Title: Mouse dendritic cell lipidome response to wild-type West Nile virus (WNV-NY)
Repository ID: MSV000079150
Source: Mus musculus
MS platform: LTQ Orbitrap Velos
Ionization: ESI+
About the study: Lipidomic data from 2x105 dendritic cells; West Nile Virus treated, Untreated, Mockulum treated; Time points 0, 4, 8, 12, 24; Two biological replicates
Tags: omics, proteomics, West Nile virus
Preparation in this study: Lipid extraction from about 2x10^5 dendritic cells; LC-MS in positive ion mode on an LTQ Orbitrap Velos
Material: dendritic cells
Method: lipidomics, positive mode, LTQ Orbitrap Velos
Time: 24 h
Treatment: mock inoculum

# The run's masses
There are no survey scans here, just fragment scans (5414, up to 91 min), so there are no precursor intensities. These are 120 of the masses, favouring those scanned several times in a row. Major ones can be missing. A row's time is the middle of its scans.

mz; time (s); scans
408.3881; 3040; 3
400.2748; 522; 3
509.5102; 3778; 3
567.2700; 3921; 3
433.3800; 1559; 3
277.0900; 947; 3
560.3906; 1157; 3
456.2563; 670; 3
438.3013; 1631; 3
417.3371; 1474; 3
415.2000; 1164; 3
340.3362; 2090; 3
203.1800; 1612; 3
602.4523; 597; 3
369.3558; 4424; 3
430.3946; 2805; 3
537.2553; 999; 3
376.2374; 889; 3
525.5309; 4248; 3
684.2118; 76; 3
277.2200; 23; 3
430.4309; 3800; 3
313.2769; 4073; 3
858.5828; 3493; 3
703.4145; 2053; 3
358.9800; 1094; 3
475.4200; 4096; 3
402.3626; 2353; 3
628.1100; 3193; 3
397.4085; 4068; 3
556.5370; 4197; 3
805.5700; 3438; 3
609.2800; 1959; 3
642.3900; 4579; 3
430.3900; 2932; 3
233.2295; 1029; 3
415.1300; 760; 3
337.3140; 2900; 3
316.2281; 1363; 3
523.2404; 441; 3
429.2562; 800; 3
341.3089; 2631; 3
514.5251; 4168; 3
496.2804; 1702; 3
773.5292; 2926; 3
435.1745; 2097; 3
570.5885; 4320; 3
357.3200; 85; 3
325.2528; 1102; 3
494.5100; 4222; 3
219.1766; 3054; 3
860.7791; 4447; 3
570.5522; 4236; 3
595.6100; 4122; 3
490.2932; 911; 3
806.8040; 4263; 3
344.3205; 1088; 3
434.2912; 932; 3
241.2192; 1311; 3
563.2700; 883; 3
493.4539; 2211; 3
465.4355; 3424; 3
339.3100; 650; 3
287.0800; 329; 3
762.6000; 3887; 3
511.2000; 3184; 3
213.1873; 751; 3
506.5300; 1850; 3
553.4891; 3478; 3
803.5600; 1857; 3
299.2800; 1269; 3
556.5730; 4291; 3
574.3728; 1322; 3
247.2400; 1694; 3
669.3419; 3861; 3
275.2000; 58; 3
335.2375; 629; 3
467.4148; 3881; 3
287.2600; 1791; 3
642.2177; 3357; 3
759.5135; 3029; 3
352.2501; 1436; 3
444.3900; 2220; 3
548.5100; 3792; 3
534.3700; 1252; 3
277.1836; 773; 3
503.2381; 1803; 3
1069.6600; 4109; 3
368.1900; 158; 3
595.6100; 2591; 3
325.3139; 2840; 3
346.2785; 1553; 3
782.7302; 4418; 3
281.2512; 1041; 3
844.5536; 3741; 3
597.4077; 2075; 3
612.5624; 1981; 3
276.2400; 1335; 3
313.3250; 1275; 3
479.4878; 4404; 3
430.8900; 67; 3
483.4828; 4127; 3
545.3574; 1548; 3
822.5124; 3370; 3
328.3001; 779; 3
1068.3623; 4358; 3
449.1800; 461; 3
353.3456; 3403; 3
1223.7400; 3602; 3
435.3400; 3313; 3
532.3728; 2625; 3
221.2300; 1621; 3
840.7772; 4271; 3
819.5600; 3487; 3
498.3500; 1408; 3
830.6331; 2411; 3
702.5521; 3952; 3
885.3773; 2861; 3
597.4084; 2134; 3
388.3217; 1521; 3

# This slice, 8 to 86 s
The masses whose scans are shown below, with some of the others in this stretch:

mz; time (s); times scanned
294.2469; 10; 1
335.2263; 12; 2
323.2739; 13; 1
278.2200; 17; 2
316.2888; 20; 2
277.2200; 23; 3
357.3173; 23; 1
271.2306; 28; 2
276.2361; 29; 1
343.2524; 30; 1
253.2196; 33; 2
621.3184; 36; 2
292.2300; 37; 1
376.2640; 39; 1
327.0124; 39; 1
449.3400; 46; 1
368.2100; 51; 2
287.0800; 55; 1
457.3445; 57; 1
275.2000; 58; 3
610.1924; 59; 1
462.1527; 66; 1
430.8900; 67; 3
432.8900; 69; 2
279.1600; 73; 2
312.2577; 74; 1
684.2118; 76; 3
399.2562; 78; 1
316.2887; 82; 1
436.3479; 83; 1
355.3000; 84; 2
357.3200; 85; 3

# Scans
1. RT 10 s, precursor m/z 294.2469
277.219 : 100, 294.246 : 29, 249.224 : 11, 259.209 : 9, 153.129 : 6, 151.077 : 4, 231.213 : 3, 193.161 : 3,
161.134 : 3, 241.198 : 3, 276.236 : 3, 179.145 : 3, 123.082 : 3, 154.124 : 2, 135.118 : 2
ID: Ion formula C18H32NO2+; adduct and structure open.
Fragment ions: m/z 294.246 precursor; m/z 277.219 C18H29O2+ loss of NH3; m/z 259.209 C18H27O+ loss of H2O + NH3; m/z 249.224 C17H29O+ loss of CH3NO; m/z 153.129 C10H17O+

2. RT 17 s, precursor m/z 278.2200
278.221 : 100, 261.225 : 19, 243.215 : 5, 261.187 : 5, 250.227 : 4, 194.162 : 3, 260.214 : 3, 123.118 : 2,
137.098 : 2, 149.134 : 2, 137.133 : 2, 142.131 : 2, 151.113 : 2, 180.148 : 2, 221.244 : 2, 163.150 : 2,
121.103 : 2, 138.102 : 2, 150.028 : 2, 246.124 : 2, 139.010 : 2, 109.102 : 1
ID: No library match. No formula scored well. Small ions: 137.133 C10H17+, 123.118 C9H15+, 109.102 C8H13+.

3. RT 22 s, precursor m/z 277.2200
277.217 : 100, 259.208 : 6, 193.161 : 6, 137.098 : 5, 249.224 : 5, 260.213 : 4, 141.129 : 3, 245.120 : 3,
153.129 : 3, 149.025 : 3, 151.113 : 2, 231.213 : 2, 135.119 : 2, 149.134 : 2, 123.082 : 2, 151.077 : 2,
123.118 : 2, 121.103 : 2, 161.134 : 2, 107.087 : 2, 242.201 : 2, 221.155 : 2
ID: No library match. Candidate ion formulas, none certain: C18H29O2+, score 0.77. If C18H29O2+: peaks explained: 259.208 C18H27O+, 249.224 C17H29O+, 231.213 C17H27+, 193.161 C13H21O+, 161.134 C12H17+, 153.129 C10H17O+, 151.113 C10H15O+, 151.077 C9H11O2+, 149.134 C11H17+, 141.129 C9H17O+, 137.098 C9H13O+, 135.119 C10H15+, 123.118 C9H15+, 123.082 C8H11O+, 121.103 C9H13+, 107.087 C8H11+.

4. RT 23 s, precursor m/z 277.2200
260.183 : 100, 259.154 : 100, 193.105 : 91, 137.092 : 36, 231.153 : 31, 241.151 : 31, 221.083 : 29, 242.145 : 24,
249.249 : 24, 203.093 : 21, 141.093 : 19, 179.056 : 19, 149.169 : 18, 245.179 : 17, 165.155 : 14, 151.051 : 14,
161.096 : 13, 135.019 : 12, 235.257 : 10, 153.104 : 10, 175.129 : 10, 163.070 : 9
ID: Best ion formula, uncertain: C18H29O2+. This scan alone may not settle the call. Some main peaks are unassigned, so the spectrum may be mixed.

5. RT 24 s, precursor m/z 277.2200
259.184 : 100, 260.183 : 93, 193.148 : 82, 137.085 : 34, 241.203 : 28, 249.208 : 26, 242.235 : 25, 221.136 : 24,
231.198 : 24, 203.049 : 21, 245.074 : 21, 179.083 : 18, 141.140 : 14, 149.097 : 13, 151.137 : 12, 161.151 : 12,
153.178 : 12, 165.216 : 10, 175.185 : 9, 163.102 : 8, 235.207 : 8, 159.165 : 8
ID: Best ion formula, uncertain: C18H29O2+. This scan alone may not settle the call. Some main peaks are unassigned, so the spectrum may be mixed.

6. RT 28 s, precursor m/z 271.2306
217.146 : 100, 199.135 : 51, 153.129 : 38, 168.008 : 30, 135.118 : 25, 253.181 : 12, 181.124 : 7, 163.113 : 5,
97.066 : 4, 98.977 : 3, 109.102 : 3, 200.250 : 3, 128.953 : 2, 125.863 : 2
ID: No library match. No formula scored well.

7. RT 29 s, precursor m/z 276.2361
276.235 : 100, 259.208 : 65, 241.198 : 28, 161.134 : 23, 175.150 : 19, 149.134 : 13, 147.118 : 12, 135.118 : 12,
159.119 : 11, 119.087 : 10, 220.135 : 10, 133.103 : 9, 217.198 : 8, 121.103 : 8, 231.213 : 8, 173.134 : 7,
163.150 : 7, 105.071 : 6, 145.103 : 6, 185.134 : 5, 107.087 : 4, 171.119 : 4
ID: Ion formula C18H30NO+; adduct and structure open.
Fragment ions: m/z 276.235 precursor; m/z 259.208 C18H27O+ loss of NH3; m/z 241.198 C18H25+ loss of H2O + NH3; m/z 231.213 C17H27+ loss of CH3NO; m/z 217.198 C16H25+ loss of C2H5NO; m/z 175.150 C13H19+; m/z 173.134 C13H17+; m/z 163.150 C12H19+; m/z 161.134 C12H17+; m/z 159.119 C12H15+; m/z 149.134 C11H17+; m/z 147.118 C11H15+; m/z 145.103 C11H13+; m/z 135.118 C10H15+; m/z 133.103 C10H13+; m/z 121.103 C9H13+; m/z 119.087 C9H11+; m/z 107.087 C8H11+; m/z 105.071 C8H9+

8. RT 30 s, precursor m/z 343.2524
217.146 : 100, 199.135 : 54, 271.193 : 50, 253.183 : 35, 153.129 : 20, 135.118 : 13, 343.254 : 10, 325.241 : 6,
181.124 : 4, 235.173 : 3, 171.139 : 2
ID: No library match. Candidate ion formulas, none certain: C19H35O5+, score 0.77. The first would be C19H34O5 as [M+H]+. If C19H35O5+: assigned product ions: 325.241 C19H33O4+, 271.193 C15H27O4+, 253.183 C15H25O3+, 217.146 C11H21O4+, 199.135 C11H19O3+, 153.129 C10H17O+, 135.118 C10H15+.

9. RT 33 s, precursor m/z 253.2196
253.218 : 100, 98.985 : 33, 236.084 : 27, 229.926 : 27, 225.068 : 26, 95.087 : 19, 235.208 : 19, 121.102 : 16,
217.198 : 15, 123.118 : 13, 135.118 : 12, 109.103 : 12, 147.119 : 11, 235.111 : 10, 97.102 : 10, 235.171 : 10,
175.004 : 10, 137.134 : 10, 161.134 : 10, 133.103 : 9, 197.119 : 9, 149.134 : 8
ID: Best ion formula, uncertain: C16H29O2+. This scan alone may not settle the call.

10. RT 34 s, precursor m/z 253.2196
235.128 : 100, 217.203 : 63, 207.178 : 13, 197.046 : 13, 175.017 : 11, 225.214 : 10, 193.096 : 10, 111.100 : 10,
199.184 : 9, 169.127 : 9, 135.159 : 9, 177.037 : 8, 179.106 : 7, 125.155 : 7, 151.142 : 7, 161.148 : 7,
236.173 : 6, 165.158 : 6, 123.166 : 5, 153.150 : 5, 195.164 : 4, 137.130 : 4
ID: Best ion formula, uncertain: C16H29O2+. This scan alone may not settle the call. Some main peaks are unassigned, so the spectrum may be mixed.

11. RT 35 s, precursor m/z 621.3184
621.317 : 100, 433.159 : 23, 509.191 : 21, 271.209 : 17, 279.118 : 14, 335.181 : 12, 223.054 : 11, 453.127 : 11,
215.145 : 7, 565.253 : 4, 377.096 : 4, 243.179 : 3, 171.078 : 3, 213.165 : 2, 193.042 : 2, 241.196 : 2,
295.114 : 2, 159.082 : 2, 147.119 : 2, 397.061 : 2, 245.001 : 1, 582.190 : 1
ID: C33H51O7P2+; most likely C33H50O7P2 as [M+H]+. No structure assigned. Class: Benzene and substituted derivatives.
Fragment ions: m/z 621.317 precursor; m/z 565.253 C29H43O7P2+ loss of C4H8; m/z 509.191 C25H35O7P2+; m/z 453.127 C21H27O7P2+; m/z 433.159 C19H31O7P2+; m/z 377.096 C15H23O7P2+; m/z 335.181 C19H28O3P+; m/z 279.118 C15H20O3P+; m/z 271.209 C19H27O+; m/z 245.001 C5H11O7P2+; m/z 223.054 C11H12O3P+; m/z 215.145 C15H19O+; m/z 213.165 C16H21+; m/z 159.082 C11H11O+; m/z 147.119 C11H15+

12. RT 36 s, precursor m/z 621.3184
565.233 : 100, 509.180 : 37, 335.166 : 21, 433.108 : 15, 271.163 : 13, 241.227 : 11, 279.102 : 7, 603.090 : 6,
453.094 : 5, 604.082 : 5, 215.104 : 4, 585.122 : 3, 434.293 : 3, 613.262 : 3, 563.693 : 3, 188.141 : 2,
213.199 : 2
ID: Ion formula C33H51O7P2+; adduct and structure open. This scan alone may not settle the call. Some main peaks are unassigned, so the spectrum may be mixed.

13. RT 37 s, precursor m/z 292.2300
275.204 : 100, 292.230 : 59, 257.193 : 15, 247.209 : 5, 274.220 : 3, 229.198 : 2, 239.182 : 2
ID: Ion formula C18H30NO2+; adduct and structure open.
Fragment ions: m/z 292.230 precursor; m/z 275.204 C18H27O2+ loss of NH3; m/z 257.193 C18H25O+ loss of H2O + NH3; m/z 247.209 C17H27O+ loss of CH3NO

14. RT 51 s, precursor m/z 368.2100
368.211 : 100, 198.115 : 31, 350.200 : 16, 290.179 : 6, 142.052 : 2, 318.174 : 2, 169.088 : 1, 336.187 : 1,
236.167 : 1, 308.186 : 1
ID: C19H30NO6+; most likely C19H29NO6 as [M+H]+. No structure assigned.
Fragment ions: m/z 368.211 precursor; m/z 350.200 C19H28NO5+ loss of H2O; m/z 318.174 C18H24NO4+; m/z 290.179 C17H24NO3+ loss of C2H6O3; m/z 198.115 C10H16NO3+; m/z 142.052 C6H8NO3+

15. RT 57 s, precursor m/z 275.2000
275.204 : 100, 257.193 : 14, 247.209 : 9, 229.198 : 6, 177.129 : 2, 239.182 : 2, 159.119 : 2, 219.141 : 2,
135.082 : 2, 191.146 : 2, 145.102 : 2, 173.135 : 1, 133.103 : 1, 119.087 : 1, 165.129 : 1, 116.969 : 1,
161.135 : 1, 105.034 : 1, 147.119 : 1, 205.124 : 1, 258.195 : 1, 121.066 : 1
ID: Best ion formula, uncertain: C18H27O2+.
Fragment ions: m/z 275.204 precursor; m/z 257.193 C18H25O+ loss of H2O; m/z 247.209 C17H27O+ loss of CO; m/z 239.182 C18H23+ loss of 2 H2O; m/z 229.198 C17H25+ loss of CH2O2; m/z 219.141 C14H19O2+ loss of C4H8; m/z 205.124 C13H17O2+ loss of C5H10; m/z 191.146 C13H19O+ loss of C5H8O; m/z 177.129 C12H17O+ loss of C6H10O; m/z 173.135 C13H17+; m/z 165.129 C11H17O+; m/z 161.135 C12H17+; m/z 159.119 C12H15+; m/z 147.119 C11H15+; m/z 145.102 C11H13+; m/z 135.082 C9H11O+; m/z 133.103 C10H13+; m/z 121.066 C8H9O+; m/z 119.087 C9H11+; m/z 105.034 C7H5O+
Candidates for C18H26O2 [M+H]+, with the chance of each: Nandrolone, CC12CCC3C4CCC(=O)C=C4CCC3C1CCC2O (0.10); CC12CCC3C4=CC(=O)CCC4CCC3C1CCC2O (0.07); other (0.83)

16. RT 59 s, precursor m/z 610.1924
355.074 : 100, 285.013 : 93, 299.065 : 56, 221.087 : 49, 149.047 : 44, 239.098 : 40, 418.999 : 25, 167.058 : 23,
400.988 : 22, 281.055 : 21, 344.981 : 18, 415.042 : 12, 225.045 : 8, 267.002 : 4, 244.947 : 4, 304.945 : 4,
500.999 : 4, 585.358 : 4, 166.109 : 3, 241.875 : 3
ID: Likely siloxane background ion.

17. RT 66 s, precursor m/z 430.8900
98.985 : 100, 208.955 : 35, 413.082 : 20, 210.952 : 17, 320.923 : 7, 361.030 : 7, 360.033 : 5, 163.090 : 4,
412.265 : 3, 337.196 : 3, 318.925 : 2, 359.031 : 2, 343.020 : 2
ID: Likely inorganic or metal-containing ion.

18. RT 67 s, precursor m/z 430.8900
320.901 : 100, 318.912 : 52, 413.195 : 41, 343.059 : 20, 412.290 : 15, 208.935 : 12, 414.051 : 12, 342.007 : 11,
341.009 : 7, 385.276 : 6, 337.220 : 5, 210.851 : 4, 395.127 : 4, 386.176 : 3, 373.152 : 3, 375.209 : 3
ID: Likely inorganic or metal-containing ion. This scan alone may not settle the call.

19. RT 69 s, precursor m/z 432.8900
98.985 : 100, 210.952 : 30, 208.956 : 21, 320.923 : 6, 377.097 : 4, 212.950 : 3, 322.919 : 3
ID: Likely inorganic or metal-containing ion.

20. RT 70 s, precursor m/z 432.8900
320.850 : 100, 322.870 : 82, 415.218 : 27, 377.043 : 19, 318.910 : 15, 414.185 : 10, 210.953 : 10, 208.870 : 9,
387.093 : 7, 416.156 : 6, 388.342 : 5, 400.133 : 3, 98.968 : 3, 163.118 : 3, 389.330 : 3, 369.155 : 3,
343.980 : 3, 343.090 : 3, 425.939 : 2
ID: Likely inorganic or metal-containing ion. This scan alone may not settle the call.

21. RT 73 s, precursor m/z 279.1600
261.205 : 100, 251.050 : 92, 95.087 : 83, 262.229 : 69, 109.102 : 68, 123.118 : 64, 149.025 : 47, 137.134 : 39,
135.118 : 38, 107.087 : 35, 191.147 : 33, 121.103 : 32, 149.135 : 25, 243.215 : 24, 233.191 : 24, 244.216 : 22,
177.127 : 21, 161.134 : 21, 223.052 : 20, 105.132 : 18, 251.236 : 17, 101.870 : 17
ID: Best ion formula, uncertain: C16H23O4+. This scan alone may not settle the call.

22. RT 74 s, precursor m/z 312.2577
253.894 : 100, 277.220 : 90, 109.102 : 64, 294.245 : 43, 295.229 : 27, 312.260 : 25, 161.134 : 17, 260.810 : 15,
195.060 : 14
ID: Best ion formula, uncertain: C18H34NO3+. Another ion of the same compound would help confirm this.
Fragment ions: m/z 312.260 precursor; m/z 295.229 C18H31O3+ loss of NH3; m/z 294.245 C18H32NO2+ loss of H2O; m/z 277.220 C18H29O2+ loss of H2O + NH3; m/z 161.134 C12H17+; m/z 109.102 C8H13+

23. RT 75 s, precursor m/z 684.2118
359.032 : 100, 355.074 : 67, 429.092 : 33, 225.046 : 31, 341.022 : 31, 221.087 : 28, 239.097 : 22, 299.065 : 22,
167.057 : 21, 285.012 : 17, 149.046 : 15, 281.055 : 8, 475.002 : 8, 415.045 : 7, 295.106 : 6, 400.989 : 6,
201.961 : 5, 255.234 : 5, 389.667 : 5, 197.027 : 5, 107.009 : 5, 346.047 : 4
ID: Likely siloxane background ion.

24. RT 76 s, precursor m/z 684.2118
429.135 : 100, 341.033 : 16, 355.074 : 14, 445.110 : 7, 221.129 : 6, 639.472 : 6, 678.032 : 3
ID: Likely siloxane background ion. This scan alone may not settle the call.

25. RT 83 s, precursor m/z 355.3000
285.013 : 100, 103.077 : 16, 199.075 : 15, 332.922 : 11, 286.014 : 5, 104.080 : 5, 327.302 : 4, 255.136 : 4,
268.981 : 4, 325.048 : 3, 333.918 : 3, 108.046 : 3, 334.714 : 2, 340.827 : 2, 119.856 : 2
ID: Likely siloxane background ion.

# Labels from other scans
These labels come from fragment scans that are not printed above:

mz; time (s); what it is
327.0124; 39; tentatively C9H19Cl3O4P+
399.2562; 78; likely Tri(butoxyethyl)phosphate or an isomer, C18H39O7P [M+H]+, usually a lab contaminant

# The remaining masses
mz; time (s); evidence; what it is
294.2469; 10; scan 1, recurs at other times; C18H32NO2+ (perhaps background, or a peak's tail)
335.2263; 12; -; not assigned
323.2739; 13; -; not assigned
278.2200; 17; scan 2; not assigned
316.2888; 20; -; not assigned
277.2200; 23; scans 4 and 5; tentatively C18H29O2+ (the spectrum may be mixed)
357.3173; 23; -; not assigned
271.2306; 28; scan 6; not assigned
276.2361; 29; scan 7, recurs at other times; C18H30NO+ (perhaps background, or a peak's tail)
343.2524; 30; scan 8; not assigned
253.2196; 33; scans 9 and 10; tentatively C16H29O2+
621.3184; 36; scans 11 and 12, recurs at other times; probably C33H50O7P2 [M+H]+ (perhaps background, or a peak's tail)
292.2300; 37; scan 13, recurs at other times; C18H30NO2+ (perhaps background, or a peak's tail)
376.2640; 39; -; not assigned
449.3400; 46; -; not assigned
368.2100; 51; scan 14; probably C19H29NO6 [M+H]+
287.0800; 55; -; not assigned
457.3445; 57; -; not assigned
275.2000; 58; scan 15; tentatively C18H27O2+
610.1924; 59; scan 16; probably a siloxane background ion
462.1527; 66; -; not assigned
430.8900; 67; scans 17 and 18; probably an inorganic or metal-containing ion
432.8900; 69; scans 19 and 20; probably an inorganic or metal-containing ion
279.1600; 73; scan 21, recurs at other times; tentatively C16H23O4+ (perhaps background, or a peak's tail)
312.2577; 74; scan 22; tentatively C18H34NO3+
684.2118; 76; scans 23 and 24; probably a siloxane background ion
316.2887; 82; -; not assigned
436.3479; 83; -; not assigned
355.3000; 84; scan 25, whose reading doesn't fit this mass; not assigned
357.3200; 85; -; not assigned